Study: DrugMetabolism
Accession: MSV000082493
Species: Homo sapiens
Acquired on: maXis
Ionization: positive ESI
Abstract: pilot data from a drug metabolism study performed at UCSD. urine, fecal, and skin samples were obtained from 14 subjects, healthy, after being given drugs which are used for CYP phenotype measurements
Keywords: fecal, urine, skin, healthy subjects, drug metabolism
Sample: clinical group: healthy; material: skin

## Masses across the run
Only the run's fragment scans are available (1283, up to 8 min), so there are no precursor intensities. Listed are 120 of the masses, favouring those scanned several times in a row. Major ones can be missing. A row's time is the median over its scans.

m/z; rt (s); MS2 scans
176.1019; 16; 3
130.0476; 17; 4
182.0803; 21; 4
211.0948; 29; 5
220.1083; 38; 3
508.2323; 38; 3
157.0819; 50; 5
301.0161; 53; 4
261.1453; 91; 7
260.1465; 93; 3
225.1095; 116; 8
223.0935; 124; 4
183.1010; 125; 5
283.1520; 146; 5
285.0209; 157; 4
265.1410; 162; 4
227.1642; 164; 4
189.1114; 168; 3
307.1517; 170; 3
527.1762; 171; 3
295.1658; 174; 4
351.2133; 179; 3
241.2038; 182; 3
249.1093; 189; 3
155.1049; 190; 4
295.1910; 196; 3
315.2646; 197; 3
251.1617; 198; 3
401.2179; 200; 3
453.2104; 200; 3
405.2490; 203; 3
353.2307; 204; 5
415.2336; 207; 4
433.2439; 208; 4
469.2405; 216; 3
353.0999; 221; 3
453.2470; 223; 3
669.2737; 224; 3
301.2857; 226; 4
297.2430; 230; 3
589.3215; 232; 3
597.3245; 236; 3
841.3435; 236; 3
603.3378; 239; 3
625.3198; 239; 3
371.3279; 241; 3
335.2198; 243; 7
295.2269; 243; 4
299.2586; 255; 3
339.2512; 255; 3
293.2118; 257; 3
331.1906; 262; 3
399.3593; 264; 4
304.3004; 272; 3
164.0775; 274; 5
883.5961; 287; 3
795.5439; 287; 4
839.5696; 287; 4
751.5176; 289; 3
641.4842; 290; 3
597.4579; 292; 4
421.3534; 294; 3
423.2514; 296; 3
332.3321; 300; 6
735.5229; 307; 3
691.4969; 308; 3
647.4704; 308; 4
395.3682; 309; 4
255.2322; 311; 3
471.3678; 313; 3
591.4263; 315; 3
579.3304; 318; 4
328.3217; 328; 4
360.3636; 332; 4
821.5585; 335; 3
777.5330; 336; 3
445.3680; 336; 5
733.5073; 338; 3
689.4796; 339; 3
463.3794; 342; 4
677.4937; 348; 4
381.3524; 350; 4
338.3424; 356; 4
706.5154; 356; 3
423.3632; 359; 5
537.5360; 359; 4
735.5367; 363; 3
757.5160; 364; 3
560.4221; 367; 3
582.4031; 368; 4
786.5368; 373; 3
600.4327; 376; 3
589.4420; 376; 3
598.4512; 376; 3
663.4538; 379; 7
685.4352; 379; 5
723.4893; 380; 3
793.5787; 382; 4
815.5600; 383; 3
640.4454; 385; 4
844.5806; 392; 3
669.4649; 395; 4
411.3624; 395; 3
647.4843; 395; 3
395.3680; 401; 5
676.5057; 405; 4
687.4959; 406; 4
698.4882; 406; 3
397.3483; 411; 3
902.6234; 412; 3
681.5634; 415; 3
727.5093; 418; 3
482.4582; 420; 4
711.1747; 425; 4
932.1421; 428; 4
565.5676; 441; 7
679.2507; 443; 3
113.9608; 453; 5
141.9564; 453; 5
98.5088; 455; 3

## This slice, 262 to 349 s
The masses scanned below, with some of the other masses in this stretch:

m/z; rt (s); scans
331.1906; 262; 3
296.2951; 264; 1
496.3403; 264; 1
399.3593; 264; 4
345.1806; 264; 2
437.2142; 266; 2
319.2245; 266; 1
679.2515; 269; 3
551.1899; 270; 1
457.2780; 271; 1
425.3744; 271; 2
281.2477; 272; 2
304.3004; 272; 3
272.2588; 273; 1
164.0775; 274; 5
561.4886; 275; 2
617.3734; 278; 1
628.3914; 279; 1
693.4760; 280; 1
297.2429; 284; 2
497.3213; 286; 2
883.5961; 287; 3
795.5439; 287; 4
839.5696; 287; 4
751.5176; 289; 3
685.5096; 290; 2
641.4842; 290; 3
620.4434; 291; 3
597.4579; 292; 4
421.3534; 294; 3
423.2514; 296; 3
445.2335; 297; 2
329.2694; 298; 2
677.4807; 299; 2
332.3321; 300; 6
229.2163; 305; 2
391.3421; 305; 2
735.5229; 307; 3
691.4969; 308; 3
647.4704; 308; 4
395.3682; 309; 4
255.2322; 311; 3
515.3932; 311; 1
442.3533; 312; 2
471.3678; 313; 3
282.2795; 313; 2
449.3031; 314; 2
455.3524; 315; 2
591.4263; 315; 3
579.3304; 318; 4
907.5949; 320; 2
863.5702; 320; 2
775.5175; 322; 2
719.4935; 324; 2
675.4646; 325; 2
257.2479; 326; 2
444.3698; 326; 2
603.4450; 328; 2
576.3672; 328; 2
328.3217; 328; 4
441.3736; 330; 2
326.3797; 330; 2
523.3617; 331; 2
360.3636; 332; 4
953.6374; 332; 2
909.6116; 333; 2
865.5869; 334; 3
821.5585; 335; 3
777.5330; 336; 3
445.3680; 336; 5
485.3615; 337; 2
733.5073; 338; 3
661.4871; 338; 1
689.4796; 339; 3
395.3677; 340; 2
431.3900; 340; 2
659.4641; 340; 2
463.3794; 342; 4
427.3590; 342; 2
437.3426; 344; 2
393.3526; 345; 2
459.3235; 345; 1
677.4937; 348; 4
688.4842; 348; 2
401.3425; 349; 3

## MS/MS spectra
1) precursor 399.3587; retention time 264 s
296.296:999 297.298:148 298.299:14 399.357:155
[M+H]+ of C23H46N2O3; probably pendecamaine, CCCCCCCCCCCCCCCC(=O)NCCC[N+](C)(C)CC(=O)[O-] or a near isomer. Class: Carboxylic acids and derivatives.
Assigned peaks: 399.357: precursor | 296.296: C19H38NO+

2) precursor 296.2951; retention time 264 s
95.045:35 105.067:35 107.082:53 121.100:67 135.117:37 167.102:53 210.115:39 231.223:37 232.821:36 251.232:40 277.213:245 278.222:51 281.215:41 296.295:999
Best ion formula, uncertain: C19H38NO+. Possibly formed in the source.

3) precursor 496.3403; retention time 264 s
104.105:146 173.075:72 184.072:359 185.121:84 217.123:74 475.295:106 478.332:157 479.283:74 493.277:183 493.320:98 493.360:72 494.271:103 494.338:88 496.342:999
Best ion formula, uncertain: C24H51NO7P+.

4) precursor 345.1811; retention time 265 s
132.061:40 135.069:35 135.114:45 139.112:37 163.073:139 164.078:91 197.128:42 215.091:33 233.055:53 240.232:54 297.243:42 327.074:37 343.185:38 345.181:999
Best ion formula, uncertain: C19H25N2O4+. This scan alone may not settle the call.

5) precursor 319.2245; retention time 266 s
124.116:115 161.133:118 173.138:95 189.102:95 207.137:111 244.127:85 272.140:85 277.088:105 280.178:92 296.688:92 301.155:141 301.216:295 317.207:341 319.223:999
Best ion formula, uncertain: C20H31O3+. This scan alone may not settle the call.

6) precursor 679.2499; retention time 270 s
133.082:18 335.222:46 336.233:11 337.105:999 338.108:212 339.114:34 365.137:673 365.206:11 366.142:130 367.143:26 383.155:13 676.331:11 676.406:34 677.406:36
Best ion formula, uncertain: C38H40NaO10+. This ion alone may not settle the call.
Assigned peaks: 335.222: C20H31O4+

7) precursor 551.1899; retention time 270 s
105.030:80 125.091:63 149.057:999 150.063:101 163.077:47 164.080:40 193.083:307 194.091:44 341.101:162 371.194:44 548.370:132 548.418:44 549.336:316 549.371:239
Ion formula C30H31O10+; adduct and structure open. This scan alone may not settle the call. Some main peaks are unassigned, so the spectrum may be mixed.

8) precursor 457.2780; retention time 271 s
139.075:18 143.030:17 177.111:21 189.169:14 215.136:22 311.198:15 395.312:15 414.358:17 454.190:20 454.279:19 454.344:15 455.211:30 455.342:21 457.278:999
Best ion formula, uncertain: C22H42NaO8+. This ion alone may not settle the call.

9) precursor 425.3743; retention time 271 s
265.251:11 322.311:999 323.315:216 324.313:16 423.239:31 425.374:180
[M+H]+ of C25H48N2O3; a weak lead is CCCCCCCCC=CCCCCCCCC(=O)NCCC[N+](C)(C)CC(=O)[O-] or something close to it.
Assigned peaks: 425.374: precursor | 322.311: C21H40NO+

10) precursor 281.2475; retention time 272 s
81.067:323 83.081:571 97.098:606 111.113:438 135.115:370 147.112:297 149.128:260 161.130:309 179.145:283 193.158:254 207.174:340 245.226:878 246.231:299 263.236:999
Ion formula C18H33O2+; adduct and structure open. This scan alone may not settle the call. Some main peaks are unassigned, so the spectrum may be mixed.

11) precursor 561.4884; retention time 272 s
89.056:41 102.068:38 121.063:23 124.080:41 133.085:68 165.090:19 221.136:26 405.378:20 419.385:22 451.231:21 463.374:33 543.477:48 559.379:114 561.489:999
Best ion formula, uncertain: C36H65O4+. This scan alone may not settle the call.

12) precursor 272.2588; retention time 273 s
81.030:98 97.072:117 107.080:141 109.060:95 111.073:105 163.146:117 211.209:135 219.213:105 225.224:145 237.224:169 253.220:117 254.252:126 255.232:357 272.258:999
Ion formula C16H34NO2+; adduct and structure open.

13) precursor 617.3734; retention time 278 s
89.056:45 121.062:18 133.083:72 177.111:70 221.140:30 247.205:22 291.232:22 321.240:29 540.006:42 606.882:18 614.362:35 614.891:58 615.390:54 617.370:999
Best ion formula, uncertain: C28H57O14+. This scan alone may not settle the call.

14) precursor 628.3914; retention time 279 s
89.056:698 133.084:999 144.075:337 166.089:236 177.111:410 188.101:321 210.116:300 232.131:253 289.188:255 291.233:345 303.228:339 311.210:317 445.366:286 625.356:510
By mass alone: 144.075 C5H10N3O2+. No formula scored well. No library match.

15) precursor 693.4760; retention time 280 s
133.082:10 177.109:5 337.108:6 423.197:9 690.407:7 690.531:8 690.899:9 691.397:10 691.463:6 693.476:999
Best ion formula, uncertain: C34H70NaO12+. This scan alone may not settle the call.

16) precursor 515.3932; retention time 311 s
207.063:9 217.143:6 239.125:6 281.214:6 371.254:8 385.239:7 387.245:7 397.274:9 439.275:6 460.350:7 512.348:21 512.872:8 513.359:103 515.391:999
No formula scored well. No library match.

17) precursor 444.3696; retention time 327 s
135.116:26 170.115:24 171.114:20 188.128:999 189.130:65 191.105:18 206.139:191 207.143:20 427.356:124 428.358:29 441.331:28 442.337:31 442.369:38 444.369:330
Best ion formula, uncertain: C25H50NO5+. This scan alone may not settle the call.
Assigned peaks: 444.369: precursor | 206.139: C9H20NO4+ | 188.128: C9H18NO3+

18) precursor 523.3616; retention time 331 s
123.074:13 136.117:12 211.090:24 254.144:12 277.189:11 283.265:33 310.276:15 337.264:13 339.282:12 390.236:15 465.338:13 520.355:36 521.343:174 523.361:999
Best ion formula, uncertain: C28H52NaO7+. This scan alone may not settle the call.

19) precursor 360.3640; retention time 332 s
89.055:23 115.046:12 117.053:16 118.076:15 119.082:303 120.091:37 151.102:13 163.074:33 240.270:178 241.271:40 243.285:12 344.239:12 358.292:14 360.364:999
Ion formula C25H46N+; adduct and structure open. This scan alone may not settle the call.

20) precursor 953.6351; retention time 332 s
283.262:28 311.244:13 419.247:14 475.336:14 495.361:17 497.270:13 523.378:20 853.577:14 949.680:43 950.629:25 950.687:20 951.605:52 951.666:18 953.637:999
Best ion formula, uncertain: C47H94NaO17+. This ion alone may not settle the call.

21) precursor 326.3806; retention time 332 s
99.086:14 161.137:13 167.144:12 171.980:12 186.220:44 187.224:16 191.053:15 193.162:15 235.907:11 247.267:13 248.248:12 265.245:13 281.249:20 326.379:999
Best ion formula, uncertain: C22H48N+. This scan alone may not settle the call.

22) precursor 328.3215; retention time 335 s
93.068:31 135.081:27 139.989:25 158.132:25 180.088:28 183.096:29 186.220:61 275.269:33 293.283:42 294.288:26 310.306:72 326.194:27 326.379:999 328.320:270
Best ion formula, uncertain: C20H42NO2+. Some main peaks are unassigned, so the spectrum may be mixed.

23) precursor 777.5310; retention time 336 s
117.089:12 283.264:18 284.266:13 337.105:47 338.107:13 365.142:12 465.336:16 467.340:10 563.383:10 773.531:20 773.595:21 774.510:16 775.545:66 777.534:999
Best ion formula, uncertain: C43H79NaO8P+. This ion alone may not settle the call.

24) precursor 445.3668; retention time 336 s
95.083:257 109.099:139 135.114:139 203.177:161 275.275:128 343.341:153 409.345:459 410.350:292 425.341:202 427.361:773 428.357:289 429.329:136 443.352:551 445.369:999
Best ion formula, uncertain: C29H49O3+.

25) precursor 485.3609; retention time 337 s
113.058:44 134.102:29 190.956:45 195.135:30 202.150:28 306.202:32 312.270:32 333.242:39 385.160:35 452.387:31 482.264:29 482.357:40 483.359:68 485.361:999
Best ion formula, uncertain: C29H50NaO4+. This ion alone may not settle the call.

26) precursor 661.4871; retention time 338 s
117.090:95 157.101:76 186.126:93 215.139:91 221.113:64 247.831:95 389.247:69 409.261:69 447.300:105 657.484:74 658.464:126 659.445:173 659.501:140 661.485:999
Best ion formula, uncertain: C34H70NaO10+. This ion alone may not settle the call.

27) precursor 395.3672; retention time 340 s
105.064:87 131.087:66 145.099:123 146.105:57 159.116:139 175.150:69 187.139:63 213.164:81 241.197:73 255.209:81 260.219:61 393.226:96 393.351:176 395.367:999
Best ion formula, uncertain: C29H47+.

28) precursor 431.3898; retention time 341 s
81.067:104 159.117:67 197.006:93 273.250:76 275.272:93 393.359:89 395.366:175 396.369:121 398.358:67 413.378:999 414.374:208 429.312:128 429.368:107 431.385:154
Best ion formula, uncertain: C29H51O2+.
Assigned peaks: 431.385: precursor | 413.378: C29H49O+ (H2O lost) | 395.366: C29H47+ (2 H2O lost) | 275.272: C20H35+ | 159.117: C12H15+

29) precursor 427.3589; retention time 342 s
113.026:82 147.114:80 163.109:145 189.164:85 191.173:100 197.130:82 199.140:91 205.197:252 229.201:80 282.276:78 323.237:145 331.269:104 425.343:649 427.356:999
Best ion formula, uncertain: C29H47O2+. This scan alone may not settle the call.

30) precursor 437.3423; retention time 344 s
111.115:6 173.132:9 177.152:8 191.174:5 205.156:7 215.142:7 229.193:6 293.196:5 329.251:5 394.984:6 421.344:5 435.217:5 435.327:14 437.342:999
Best ion formula, uncertain: C30H45O2+. This scan alone may not settle the call.

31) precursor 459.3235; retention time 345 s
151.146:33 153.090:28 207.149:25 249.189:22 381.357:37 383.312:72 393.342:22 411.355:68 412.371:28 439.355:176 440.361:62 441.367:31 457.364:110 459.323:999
Best ion formula, uncertain: C30H44NaO2+. This ion alone may not settle the call.

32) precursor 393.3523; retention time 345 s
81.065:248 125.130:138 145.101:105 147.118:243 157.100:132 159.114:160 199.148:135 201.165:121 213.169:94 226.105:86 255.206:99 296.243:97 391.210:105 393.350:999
Ion formula C29H45+; adduct and structure open. This scan alone may not settle the call.

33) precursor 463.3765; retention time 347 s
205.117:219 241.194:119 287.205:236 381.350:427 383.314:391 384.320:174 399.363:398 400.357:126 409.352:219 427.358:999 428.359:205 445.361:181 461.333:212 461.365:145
Best ion formula, uncertain: C29H51O4+.
Assigned peaks: 445.361: C29H49O3+ (H2O lost) | 427.358: C29H47O2+ (2 H2O lost) | 399.363: C28H47O+ (CH2O2 + H2O lost) | 383.314: C23H43O4+ (C6H8 lost) | 381.350: C28H45+ | 241.194: C18H25+

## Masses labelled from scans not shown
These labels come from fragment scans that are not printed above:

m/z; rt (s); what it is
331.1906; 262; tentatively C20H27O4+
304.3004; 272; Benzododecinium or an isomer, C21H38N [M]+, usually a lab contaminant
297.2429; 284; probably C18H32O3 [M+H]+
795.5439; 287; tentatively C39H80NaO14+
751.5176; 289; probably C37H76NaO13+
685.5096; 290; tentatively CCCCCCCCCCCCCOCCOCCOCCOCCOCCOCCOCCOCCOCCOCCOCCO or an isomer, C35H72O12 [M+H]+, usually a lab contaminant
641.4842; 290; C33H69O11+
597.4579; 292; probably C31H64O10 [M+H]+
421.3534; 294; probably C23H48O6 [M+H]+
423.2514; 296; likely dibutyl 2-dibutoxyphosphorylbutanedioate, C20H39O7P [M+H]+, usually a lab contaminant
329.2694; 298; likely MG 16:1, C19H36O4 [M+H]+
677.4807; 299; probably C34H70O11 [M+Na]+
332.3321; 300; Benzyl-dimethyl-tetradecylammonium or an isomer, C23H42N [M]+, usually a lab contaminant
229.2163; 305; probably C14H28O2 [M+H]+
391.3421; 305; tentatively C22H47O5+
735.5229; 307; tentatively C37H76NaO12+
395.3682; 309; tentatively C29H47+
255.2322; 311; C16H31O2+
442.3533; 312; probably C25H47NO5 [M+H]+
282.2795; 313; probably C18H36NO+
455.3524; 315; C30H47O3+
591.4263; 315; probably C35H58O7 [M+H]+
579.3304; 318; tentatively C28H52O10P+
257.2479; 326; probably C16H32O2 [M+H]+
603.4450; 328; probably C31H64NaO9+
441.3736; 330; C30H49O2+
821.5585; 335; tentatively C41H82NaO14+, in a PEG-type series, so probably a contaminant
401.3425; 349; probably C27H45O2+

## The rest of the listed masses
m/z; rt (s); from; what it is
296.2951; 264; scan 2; tentatively C19H38NO+
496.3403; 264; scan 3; tentatively C24H51NO7P+
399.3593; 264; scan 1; likely pendecamaine or an isomer, C23H46N2O3 [M+H]+, usually a lab contaminant
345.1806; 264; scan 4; tentatively C19H25N2O4+
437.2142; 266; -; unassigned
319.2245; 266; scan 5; tentatively C20H31O3+
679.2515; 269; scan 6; tentatively C38H40NaO10+
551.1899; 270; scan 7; probably C30H31O10+ (the spectrum may be mixed)
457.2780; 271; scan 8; tentatively C22H42NaO8+
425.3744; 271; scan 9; tentatively CCCCCCCCC=CCCCCCCCC(=O)NCCC[N+](C)(C)CC(=O)[O-] or an isomer, C25H48N2O3 [M+H]+, usually a lab contaminant
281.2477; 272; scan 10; probably C18H33O2+ (the spectrum may be mixed)
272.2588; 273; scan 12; probably C16H34NO2+
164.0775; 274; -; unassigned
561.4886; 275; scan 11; tentatively C36H65O4+
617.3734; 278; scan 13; tentatively C28H57O14+, in a PEG-type series, so probably a contaminant
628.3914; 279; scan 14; unassigned
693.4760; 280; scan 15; tentatively C34H70NaO12+
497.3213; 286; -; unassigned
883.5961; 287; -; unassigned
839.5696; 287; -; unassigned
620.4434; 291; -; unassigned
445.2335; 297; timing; probably [M+Na]+ of the molecule that gives 423.2514 (likely dibutyl 2-dibutoxyphosphorylbutanedioate), usually a lab contaminant
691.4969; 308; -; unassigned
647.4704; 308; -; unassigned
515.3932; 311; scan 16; unassigned
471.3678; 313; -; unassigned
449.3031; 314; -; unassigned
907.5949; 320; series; probably an ethoxylated polymer, in a series with steps of C2H4O
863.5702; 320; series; probably an ethoxylated polymer, in a series with steps of C2H4O
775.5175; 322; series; probably an ethoxylated polymer, in a series with steps of C2H4O
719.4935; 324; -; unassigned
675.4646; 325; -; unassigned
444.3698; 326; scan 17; tentatively C25H50NO5+
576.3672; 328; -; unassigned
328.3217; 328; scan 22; tentatively C20H42NO2+ (the spectrum may be mixed)
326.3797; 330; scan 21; tentatively C22H48N+
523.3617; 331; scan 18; tentatively C28H52NaO7+
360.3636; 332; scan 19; probably C25H46N+
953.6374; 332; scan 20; tentatively C47H94NaO17+, in a PEG-type series, so probably a contaminant
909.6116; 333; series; probably an ethoxylated polymer, in a series with steps of C2H4O
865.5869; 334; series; probably an ethoxylated polymer, in a series with steps of C2H4O
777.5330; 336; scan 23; tentatively C43H79NaO8P+, in a PEG-type series, so probably a contaminant
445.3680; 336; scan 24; tentatively C29H49O3+
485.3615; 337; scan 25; tentatively C29H50NaO4+
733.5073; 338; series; probably an ethoxylated polymer, in a series with steps of C2H4O
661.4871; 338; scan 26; tentatively C34H70NaO10+
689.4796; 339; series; probably an ethoxylated polymer, in a series with steps of C2H4O
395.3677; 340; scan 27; tentatively C29H47+
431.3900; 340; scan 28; tentatively C29H51O2+
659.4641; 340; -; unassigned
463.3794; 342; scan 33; tentatively C29H51O4+
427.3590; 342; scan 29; tentatively C29H47O2+
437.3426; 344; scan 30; tentatively C30H45O2+
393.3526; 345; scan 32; probably C29H45+
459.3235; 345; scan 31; tentatively C30H44NaO2+
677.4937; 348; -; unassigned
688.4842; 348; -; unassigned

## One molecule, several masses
- At 296 s, 2 masses probably come from one molecule, likely dibutyl 2-dibutoxyphosphorylbutanedioate (C20H39O7P), usually a lab contaminant: 423.2514 [M+H]+ and 445.2335 [M+Na]+.